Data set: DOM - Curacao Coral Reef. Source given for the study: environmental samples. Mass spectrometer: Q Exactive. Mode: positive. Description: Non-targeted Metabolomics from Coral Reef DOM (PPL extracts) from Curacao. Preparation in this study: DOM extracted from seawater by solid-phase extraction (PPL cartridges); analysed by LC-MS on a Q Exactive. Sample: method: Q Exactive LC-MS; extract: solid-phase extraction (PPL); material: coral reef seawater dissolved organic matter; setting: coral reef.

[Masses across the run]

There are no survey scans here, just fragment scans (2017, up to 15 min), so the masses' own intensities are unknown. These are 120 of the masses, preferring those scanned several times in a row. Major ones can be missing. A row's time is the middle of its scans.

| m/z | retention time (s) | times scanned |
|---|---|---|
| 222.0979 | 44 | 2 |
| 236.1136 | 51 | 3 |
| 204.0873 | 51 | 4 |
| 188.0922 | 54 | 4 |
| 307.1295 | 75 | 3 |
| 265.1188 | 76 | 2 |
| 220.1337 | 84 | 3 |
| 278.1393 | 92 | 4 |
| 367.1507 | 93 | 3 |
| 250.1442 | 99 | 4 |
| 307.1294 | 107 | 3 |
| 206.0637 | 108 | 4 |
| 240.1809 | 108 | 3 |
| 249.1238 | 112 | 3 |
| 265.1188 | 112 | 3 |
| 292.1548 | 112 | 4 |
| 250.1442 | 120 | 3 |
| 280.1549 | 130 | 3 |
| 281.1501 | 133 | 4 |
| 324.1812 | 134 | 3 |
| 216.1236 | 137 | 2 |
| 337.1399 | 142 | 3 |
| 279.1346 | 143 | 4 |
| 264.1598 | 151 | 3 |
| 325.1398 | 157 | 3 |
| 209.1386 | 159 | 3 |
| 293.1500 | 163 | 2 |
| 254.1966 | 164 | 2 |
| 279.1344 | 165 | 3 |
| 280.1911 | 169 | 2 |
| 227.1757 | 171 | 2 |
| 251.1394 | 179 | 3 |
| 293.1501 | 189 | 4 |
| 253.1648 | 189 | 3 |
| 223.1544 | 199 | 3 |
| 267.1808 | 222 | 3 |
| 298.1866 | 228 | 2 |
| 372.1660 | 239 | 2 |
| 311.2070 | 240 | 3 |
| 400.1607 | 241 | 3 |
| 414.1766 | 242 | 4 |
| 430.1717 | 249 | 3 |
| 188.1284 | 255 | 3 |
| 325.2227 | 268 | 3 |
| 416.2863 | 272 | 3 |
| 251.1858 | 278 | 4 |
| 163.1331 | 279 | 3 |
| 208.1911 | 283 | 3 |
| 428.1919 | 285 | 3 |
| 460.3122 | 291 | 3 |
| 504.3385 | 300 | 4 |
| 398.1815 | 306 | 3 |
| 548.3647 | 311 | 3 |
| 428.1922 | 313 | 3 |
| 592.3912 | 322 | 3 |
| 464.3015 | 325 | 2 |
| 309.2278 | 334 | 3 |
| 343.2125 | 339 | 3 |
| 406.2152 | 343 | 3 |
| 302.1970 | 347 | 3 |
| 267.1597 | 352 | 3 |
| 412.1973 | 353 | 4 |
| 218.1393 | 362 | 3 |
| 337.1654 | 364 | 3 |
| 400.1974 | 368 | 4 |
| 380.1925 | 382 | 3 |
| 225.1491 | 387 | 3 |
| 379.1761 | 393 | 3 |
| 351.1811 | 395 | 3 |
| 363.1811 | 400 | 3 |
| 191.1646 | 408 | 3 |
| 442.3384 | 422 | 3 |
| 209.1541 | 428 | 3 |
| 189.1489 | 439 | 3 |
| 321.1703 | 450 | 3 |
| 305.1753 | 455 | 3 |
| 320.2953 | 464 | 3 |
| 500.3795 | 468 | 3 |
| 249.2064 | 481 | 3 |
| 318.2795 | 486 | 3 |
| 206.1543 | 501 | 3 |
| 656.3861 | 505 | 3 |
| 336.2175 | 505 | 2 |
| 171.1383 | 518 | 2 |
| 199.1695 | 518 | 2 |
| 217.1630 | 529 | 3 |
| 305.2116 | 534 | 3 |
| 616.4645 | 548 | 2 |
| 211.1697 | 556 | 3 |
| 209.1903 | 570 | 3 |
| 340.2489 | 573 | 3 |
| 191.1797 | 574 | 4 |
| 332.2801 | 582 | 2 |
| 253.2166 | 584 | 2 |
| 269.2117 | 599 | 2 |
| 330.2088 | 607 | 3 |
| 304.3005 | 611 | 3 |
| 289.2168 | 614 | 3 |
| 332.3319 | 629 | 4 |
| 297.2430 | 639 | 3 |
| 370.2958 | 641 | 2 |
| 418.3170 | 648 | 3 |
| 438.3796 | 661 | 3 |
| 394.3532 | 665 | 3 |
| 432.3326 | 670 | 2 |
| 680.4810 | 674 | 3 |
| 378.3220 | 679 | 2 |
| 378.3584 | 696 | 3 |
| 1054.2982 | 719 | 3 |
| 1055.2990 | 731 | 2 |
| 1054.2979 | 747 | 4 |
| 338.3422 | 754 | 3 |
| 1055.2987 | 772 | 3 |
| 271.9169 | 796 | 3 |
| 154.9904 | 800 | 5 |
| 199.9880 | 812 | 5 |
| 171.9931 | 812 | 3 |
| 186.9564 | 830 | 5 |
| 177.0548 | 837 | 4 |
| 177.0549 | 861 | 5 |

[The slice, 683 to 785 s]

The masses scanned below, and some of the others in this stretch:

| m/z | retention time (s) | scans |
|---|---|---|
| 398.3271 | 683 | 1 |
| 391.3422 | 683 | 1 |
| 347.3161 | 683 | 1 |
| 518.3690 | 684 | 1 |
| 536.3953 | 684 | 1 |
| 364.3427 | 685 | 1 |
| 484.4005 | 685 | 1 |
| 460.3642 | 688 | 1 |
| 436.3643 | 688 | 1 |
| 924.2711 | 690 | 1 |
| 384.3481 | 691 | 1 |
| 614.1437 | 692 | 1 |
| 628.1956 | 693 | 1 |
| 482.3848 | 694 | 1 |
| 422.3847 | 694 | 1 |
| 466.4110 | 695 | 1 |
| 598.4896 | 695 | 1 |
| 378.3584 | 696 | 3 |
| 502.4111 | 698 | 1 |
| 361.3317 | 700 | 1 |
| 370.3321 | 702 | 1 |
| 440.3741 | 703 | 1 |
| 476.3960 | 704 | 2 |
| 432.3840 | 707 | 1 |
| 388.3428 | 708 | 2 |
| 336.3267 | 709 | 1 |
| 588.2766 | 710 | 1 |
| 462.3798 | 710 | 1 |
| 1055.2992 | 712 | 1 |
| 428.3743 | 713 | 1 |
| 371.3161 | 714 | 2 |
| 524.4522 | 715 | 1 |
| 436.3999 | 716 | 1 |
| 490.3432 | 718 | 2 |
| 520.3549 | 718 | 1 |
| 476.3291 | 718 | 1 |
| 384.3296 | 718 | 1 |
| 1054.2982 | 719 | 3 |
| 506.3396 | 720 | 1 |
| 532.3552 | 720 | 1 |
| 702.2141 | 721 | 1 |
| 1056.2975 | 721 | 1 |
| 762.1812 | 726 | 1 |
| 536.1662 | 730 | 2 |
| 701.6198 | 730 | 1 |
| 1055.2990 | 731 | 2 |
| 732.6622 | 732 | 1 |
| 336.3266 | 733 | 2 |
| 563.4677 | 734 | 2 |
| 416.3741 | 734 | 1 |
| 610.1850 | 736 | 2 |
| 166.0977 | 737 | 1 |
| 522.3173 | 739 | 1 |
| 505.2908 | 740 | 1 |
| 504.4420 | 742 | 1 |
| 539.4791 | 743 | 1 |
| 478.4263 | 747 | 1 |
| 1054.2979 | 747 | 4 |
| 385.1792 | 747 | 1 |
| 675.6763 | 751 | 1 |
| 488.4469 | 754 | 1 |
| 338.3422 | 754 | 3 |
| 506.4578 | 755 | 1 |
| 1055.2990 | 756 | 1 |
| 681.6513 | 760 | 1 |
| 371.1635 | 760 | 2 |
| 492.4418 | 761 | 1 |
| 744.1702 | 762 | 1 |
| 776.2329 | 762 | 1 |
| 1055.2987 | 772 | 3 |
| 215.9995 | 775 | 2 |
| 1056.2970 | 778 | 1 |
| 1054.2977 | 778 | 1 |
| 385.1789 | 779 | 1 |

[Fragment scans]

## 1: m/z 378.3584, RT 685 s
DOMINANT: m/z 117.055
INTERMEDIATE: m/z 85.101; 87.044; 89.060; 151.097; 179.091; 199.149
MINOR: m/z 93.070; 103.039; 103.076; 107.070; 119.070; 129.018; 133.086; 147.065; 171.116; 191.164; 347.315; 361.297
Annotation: [M+NH4]+ of C21H44O4; a weak lead is 2-[2-(2-pentadecoxyethoxy)ethoxy]ethanol, CCCCCCCCCCCCCCCOCCOCCOCCO or something close to it. A better scan would help confirm this.
Fragment ions:
151.097 = C6H15O4+
119.070 = C5H11O3+
117.055 = C5H9O3+
103.076 = C5H11O2+
87.044 = C4H7O2+
85.101 = C6H13+
Ranked candidates for C21H44O4 [M+NH4]+:
2-[2-(2-pentadecoxyethoxy)ethoxy]ethanol, CCCCCCCCCCCCCCCOCCOCCOCCO 33%
not listed 67%

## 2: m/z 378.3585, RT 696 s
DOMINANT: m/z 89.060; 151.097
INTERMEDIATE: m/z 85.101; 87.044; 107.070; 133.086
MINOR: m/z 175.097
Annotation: [M+NH4]+ of C21H44O4; a weak lead is 2-[2-(2-pentadecoxyethoxy)ethoxy]ethanol, CCCCCCCCCCCCCCCOCCOCCOCCO or something close to it. Likely class: Organooxygen compounds.
Fragment ions:
151.097 = C6H15O4+
107.070 = C4H11O3+
87.044 = C4H7O2+
85.101 = C6H13+

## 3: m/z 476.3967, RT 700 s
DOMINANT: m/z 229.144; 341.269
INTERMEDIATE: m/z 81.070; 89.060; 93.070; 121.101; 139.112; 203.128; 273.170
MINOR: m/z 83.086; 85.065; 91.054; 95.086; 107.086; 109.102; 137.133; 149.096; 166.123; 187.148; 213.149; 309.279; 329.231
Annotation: C26H54NO6+; most likely C26H50O6 as [M+NH4]+. No structure assigned. A better scan would help confirm this.
Fragment ions:
229.144 = C12H21O4+
203.128 = C10H19O4+
139.112 = C9H15O+
121.101 = C9H13+
95.086 = C7H11+
93.070 = C7H9+
85.065 = C5H9O+
81.070 = C6H9+

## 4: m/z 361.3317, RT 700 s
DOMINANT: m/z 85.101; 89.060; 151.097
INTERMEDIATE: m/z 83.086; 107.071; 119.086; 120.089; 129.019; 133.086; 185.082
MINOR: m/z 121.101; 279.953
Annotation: This mass peaks at the same time as that of scan 1, and the two masses fit one molecule, C21H44O4, as [M+NH4]+ there and [M+H]+ here. Likely 2-[2-(2-pentadecoxyethoxy)ethoxy]ethanol, CCCCCCCCCCCCCCCOCCOCCOCCO or a close isomer (C21H44O4, [M+H]+). Likely class: Organooxygen compounds.
Fragment ions:
151.097 = C6H15O4+
121.101 = C9H13+
119.086 = C9H11+
107.071 = C4H11O3+
85.101 = C6H13+
83.086 = C6H11+

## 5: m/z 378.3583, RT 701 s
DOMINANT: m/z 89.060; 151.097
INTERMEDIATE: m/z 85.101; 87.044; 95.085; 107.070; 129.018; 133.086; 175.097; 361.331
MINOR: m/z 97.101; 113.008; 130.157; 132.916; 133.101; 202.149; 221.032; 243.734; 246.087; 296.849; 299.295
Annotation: Comes out with scan 4, and together they fit one molecule, C21H44O4, as [M+H]+ there and [M+NH4]+ here. [M+NH4]+ of C21H44O4; a weak lead is 2-[2-(2-pentadecoxyethoxy)ethoxy]ethanol, CCCCCCCCCCCCCCCOCCOCCOCCO or something close to it. Likely class: Organooxygen compounds.
Fragment ions:
361.331 = C21H45O4+ (loss of NH3)
151.097 = C6H15O4+
107.070 = C4H11O3+
97.101 = C7H13+
95.085 = C7H11+
87.044 = C4H7O2+
85.101 = C6H13+

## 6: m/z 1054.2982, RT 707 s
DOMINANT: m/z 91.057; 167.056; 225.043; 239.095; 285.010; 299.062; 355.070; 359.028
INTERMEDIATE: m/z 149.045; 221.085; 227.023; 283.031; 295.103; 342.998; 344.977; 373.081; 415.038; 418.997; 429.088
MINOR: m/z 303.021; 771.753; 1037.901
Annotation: Likely siloxane background ion.

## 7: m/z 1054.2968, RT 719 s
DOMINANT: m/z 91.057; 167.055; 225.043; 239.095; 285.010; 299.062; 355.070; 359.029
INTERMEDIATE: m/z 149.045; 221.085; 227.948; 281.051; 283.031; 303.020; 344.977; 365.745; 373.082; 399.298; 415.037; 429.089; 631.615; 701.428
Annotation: Likely siloxane background ion.

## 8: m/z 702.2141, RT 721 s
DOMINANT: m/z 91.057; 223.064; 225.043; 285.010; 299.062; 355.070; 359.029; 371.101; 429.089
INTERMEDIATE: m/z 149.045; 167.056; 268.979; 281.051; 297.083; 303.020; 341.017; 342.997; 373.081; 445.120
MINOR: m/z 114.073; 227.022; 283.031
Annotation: Likely siloxane background ion.

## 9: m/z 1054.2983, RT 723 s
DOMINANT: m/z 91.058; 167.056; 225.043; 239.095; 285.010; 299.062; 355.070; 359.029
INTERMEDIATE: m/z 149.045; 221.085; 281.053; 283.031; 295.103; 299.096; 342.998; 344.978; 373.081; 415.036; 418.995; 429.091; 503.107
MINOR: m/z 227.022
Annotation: Likely siloxane background ion.

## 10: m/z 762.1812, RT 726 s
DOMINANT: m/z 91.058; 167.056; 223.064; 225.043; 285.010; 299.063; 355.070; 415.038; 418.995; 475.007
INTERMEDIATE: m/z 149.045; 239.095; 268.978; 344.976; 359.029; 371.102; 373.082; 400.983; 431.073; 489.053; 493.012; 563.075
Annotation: Likely siloxane background ion.

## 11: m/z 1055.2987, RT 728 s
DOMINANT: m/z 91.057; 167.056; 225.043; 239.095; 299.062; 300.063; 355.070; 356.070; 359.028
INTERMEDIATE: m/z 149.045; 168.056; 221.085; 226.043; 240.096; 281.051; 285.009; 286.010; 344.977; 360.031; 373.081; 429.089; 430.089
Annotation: Likely siloxane background ion.

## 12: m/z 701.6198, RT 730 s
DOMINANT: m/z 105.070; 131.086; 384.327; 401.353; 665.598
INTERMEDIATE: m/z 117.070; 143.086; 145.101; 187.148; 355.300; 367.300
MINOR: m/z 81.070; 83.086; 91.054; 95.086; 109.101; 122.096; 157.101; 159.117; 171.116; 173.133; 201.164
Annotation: [M+H]+ of C44H80N2O4; a weak lead is CCCCCCC(O)CCCCCCCCCCC(=O)NCc1cccc(CNC(=O)CCCCCCCCCCC(O)CCCCCC)c1 or something close to it. Likely class: Fatty Acyls.
Fragment ions:
665.598 = C44H77N2O2+ (loss of 2 H2O)
401.353 = C26H45N2O+
384.327 = C26H42NO+
367.300 = C26H39O+
355.300 = C25H39O+
187.148 = C14H19+
173.133 = C13H17+
159.117 = C12H15+
145.101 = C11H13+
143.086 = C11H11+
131.086 = C10H11+
122.096 = C8H12N+
117.070 = C9H9+
105.070 = C8H9+

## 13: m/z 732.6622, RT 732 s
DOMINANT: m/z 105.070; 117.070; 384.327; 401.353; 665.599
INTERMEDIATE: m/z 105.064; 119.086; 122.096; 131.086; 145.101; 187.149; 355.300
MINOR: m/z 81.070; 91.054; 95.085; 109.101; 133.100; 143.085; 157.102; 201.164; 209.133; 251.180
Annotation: By mass alone: 145.101 C11H13+, 131.086 C10H11+, 122.096 C8H12N+, 119.086 C9H11+, 117.070 C9H9+, 105.070 C8H9+. Formula candidates: C45H86N3O4+, score 0.32. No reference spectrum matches.

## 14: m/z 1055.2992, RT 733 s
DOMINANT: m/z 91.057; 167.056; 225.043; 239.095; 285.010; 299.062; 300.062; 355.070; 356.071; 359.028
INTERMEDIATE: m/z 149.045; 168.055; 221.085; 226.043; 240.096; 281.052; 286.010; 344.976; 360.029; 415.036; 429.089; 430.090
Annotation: Likely siloxane background ion.

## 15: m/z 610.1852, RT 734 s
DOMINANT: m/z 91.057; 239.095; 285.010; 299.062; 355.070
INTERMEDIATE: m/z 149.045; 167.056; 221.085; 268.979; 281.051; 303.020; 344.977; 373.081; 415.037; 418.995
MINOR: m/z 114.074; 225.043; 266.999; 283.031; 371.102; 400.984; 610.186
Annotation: Likely siloxane background ion.

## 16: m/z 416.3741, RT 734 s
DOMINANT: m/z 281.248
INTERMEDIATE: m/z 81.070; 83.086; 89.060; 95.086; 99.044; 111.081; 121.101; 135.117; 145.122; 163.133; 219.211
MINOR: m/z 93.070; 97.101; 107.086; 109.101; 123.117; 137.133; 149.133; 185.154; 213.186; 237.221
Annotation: Formula candidates: C24H50NO4+, score 0.56. Under C24H50NO4+: fragments: 219.211 C16H27+, 163.133 C8H19O3+, 145.122 C8H17O2+, 135.117 C10H15+, 123.117 C9H15+, 121.101 C9H13+, 111.081 C7H11O+, 109.101 C8H13+, 107.086 C8H11+, 99.044 C5H7O2+, 95.086 C7H11+, 83.086 C6H11+, 81.070 C6H9+. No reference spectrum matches.

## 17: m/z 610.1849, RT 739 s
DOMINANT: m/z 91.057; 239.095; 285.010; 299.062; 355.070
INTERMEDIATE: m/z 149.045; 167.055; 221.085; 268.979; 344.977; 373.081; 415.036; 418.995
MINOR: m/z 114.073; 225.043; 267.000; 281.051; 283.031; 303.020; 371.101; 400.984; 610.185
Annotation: Likely siloxane background ion.

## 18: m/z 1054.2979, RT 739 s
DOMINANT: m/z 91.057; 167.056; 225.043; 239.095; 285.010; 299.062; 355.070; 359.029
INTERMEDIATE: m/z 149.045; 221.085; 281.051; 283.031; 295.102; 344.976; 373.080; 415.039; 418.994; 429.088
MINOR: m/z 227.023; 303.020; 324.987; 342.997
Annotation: Likely siloxane background ion.

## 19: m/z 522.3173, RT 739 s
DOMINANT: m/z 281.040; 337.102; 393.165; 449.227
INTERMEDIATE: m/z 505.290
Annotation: Best ion formula, uncertain: C29H49NO3PS+. This ion alone may not settle the call.
Fragment ions:
505.290 = C29H46O3PS+ (loss of NH3)
449.227 = C25H38O3PS+ (loss of C4H11N)
393.165 = C21H30O3PS+
337.102 = C17H22O3PS+

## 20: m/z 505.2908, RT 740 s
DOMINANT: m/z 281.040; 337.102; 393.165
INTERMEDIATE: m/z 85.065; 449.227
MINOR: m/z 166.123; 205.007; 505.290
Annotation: Best ion formula, uncertain: C29H46O3PS+.
Fragment ions:
505.290 = C29H46O3PS+ precursor
449.227 = C25H38O3PS+ (loss of C4H8)
393.165 = C21H30O3PS+
337.102 = C17H22O3PS+
281.040 = C13H14O3PS+
Ranked candidates for C29H45O3PS [M+H]+:
CSP(=O)(Oc1ccc(C(C)(C)C)cc1C(C)(C)C)Oc1ccc(C(C)(C)C)cc1C(C)(C)C (in silico) 16%
not listed 84%

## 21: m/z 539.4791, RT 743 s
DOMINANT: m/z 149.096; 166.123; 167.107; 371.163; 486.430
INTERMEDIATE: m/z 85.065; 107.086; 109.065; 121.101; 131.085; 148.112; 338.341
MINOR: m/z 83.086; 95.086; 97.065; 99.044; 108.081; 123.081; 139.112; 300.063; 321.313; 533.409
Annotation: C32H63N2O4+; most likely C32H59NO4 as [M+NH4]+. No structure assigned.
Fragment ions:
486.430 = C32H56NO2+ (loss of 2 H2O + NH3)
167.107 = C10H15O2+
166.123 = C10H16NO+
149.096 = C10H13O+
148.112 = C10H14N+
139.112 = C9H15O+
131.085 = C10H11+
121.101 = C9H13+
109.065 = C7H9O+
108.081 = C7H10N+
107.086 = C8H11+
95.086 = C7H11+
85.065 = C5H9O+

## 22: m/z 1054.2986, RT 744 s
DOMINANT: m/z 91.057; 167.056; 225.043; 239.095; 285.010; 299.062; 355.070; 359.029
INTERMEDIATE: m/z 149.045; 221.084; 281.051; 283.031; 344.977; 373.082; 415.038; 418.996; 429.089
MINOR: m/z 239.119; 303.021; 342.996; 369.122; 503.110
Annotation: Likely siloxane background ion.

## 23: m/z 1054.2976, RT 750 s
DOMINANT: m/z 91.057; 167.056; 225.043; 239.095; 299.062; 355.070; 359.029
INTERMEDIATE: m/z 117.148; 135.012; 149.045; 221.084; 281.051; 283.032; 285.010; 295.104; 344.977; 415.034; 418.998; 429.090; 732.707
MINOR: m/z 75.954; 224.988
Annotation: Likely siloxane background ion.

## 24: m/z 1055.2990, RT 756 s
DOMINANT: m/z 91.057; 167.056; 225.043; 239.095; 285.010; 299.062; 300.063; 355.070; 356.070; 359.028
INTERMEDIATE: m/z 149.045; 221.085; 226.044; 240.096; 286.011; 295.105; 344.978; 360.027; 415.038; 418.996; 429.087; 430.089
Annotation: Likely siloxane background ion.

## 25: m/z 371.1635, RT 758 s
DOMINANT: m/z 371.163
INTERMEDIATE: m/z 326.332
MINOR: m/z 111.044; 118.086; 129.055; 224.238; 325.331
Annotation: By mass alone: 129.055 C6H9O3+, 118.086 C5H12NO2+, 111.044 C6H7O2+. Formula: undetermined. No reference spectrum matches.

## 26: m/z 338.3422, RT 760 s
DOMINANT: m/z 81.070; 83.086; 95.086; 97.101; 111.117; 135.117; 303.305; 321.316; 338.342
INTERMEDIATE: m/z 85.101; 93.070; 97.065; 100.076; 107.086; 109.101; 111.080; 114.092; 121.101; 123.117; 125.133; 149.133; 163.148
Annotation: C22H44NO+; most likely C22H43NO as [M+H]+. No structure assigned. Likely class: Fatty Acyls.
Fragment ions:
338.342 = C22H44NO+ precursor
321.316 = C22H41O+ (loss of NH3)
303.305 = C22H39+ (loss of H2O + NH3)
163.148 = C12H19+
149.133 = C11H17+
135.117 = C10H15+
125.133 = C9H17+
123.117 = C9H15+
121.101 = C9H13+
114.092 = C6H12NO+
111.117 = C8H15+
111.080 = C7H11O+
109.101 = C8H13+
107.086 = C8H11+
100.076 = C5H10NO+
97.101 = C7H13+
97.065 = C6H9O+
95.086 = C7H11+
93.070 = C7H9+
85.101 = C6H13+
83.086 = C6H11+
81.070 = C6H9+

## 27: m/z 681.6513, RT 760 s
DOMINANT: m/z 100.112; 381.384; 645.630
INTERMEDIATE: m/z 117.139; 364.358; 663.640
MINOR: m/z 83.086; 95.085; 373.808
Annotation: [M+H]+ of C42H84N2O4; a weak lead is CCCCCCC(O)CCCCCCCCCCC(=O)NCCCCCCNC(=O)CCCCCCCCCCC(O)CCCCCC or something close to it. Likely class: Fatty Acyls.
Fragment ions:
663.640 = C42H83N2O3+ (loss of H2O)
645.630 = C42H81N2O2+ (loss of 2 H2O)
381.384 = C24H49N2O+
364.358 = C24H46NO+
117.139 = C6H17N2+
100.112 = C6H14N+

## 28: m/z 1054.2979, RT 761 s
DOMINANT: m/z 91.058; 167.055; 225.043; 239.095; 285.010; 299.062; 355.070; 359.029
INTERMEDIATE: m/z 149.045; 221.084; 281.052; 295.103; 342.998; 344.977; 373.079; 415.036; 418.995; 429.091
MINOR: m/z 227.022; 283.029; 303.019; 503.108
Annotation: Likely siloxane background ion.

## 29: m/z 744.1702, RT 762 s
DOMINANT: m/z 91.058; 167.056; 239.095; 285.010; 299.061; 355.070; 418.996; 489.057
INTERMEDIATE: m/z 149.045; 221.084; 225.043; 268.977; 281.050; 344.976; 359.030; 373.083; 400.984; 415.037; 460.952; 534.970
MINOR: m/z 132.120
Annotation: Likely siloxane background ion.

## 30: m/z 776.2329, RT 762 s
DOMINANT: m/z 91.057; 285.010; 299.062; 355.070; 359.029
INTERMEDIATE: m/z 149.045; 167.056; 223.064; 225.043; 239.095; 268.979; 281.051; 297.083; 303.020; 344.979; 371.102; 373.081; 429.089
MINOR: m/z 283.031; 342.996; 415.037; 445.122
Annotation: Likely siloxane background ion.

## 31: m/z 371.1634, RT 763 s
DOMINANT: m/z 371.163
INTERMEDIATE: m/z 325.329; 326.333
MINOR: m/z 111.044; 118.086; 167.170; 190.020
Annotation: By mass alone: 118.086 C5H12NO2+, 111.044 C6H7O2+. Formula: undetermined. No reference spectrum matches.

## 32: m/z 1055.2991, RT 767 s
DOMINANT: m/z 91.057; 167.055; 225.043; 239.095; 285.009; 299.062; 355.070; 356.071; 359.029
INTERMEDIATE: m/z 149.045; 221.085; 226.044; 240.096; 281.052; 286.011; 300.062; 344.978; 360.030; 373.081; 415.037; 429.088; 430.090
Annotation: Likely siloxane background ion.

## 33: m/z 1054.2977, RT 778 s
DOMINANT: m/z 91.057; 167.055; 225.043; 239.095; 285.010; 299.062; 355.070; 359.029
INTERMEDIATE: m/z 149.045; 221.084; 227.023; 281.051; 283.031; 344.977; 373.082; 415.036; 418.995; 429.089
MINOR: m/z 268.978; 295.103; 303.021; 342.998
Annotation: Likely siloxane background ion.

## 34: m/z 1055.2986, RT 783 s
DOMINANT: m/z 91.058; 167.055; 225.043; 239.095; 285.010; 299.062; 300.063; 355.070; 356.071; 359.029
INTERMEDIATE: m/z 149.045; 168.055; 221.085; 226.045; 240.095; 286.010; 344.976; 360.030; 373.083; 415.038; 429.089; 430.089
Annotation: Likely siloxane background ion.

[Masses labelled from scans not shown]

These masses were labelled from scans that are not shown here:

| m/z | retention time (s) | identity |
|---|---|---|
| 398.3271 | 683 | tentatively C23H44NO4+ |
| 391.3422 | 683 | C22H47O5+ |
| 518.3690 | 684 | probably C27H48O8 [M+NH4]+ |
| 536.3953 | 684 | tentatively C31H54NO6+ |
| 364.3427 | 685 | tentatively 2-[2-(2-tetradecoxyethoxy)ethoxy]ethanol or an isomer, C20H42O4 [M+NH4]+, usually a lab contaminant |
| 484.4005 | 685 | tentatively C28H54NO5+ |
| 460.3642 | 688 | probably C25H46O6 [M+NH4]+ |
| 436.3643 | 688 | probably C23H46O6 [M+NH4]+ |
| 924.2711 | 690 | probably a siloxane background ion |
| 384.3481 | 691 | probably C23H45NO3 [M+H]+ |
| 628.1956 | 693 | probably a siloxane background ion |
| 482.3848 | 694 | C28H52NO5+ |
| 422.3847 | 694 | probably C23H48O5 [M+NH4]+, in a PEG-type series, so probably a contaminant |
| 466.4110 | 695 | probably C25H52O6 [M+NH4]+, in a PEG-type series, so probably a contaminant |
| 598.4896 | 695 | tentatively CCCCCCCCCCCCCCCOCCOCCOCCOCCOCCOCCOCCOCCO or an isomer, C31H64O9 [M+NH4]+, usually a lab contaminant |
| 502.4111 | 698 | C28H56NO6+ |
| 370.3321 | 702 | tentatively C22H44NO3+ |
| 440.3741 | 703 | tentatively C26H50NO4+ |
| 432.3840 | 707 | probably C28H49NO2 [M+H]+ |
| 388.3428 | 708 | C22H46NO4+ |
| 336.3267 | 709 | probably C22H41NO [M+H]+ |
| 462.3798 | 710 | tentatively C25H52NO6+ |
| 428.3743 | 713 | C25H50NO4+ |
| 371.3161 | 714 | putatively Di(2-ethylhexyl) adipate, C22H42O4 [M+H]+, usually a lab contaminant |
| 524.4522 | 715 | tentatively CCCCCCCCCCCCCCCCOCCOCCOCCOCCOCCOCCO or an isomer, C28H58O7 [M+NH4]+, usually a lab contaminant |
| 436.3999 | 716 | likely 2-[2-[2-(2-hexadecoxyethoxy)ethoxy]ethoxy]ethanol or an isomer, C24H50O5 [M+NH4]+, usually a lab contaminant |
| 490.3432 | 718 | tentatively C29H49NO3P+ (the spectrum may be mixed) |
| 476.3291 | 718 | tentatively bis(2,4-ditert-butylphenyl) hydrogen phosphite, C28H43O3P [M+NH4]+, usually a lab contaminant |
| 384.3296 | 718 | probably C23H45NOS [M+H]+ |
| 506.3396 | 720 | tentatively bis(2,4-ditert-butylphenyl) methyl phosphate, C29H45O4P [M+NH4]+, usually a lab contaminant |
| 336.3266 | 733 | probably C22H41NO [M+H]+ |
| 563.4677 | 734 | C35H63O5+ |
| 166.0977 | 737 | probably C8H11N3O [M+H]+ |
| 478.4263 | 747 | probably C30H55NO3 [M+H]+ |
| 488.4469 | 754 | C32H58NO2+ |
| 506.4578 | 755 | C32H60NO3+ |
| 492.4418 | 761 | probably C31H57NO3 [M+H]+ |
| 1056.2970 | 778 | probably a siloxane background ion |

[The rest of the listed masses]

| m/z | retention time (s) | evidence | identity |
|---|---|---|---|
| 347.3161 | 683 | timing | probably [M+H]+ of the molecule that gives 364.3427 (tentatively 2-[2-(2-tetradecoxyethoxy)ethoxy]ethanol or an isomer), usually a lab contaminant |
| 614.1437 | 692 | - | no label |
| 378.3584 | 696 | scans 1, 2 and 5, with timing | probably [M+NH4]+ of the molecule that gives 361.3317 (likely 2-[2-(2-pentadecoxyethoxy)ethoxy]ethanol or an isomer), usually a lab contaminant |
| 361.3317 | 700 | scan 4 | likely 2-[2-(2-pentadecoxyethoxy)ethoxy]ethanol or an isomer, C21H44O4 [M+H]+, usually a lab contaminant |
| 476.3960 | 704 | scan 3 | probably C26H50O6 [M+NH4]+ |
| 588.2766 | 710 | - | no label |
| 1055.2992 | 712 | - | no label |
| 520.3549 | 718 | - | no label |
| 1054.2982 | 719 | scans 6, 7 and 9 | probably a siloxane background ion |
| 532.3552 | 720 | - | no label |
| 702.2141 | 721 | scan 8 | probably a siloxane background ion |
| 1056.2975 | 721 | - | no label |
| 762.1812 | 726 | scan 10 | probably a siloxane background ion |
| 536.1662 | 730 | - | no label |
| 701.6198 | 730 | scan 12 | tentatively CCCCCCC(O)CCCCCCCCCCC(=O)NCc1cccc(CNC(=O)CCCCCCCCCCC(O)CCCCCC)c1 or an isomer, C44H80N2O4 [M+H]+, usually a lab contaminant |
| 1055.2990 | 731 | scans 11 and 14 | probably a siloxane background ion |
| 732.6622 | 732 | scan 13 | no label |
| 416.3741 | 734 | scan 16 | no label |
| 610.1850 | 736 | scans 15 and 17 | probably a siloxane background ion |
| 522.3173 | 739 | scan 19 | tentatively C29H49NO3PS+ |
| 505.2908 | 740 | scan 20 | tentatively C29H46O3PS+ |
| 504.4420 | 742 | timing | probably [M+H-H2O]+ of the molecule that gives 539.4791 (C32H59NO4) |
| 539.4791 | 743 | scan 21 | probably C32H59NO4 [M+NH4]+ |
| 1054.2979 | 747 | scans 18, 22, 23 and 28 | probably a siloxane background ion |
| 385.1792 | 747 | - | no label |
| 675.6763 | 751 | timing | probably [2M+H]+ of the molecule that gives 338.3422 (C22H43NO) |
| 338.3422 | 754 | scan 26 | probably C22H43NO [M+H]+ |
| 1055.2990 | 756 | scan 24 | probably a siloxane background ion |
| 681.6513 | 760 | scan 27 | tentatively CCCCCCC(O)CCCCCCCCCCC(=O)NCCCCCCNC(=O)CCCCCCCCCCC(O)CCCCCC or an isomer, C42H84N2O4 [M+H]+, usually a lab contaminant |
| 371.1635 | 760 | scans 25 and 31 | no label |
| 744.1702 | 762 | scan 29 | probably a siloxane background ion |
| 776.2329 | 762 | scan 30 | probably a siloxane background ion |
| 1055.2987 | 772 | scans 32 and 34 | probably a siloxane background ion |
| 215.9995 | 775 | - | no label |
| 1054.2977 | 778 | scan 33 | probably a siloxane background ion |
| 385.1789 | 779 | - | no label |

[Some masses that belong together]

- At 685 s, 2 masses probably come from one molecule, tentatively 2-[2-(2-tetradecoxyethoxy)ethoxy]ethanol or an isomer (C20H42O4), usually a lab contaminant: 364.3427 [M+NH4]+ and 347.3161 [M+H]+.
- At 700 s, 2 masses probably come from one molecule, likely 2-[2-(2-pentadecoxyethoxy)ethoxy]ethanol or an isomer (C21H44O4), usually a lab contaminant: 361.3317 [M+H]+ and 378.3584 [M+NH4]+.
- At 743 s, 2 masses probably come from one molecule, C32H59NO4: 539.4791 [M+NH4]+ and 504.4420 [M+H-H2O]+.
- At 754 s, 2 masses probably come from one molecule, C22H43NO: 338.3422 [M+H]+ and 675.6763 [2M+H]+.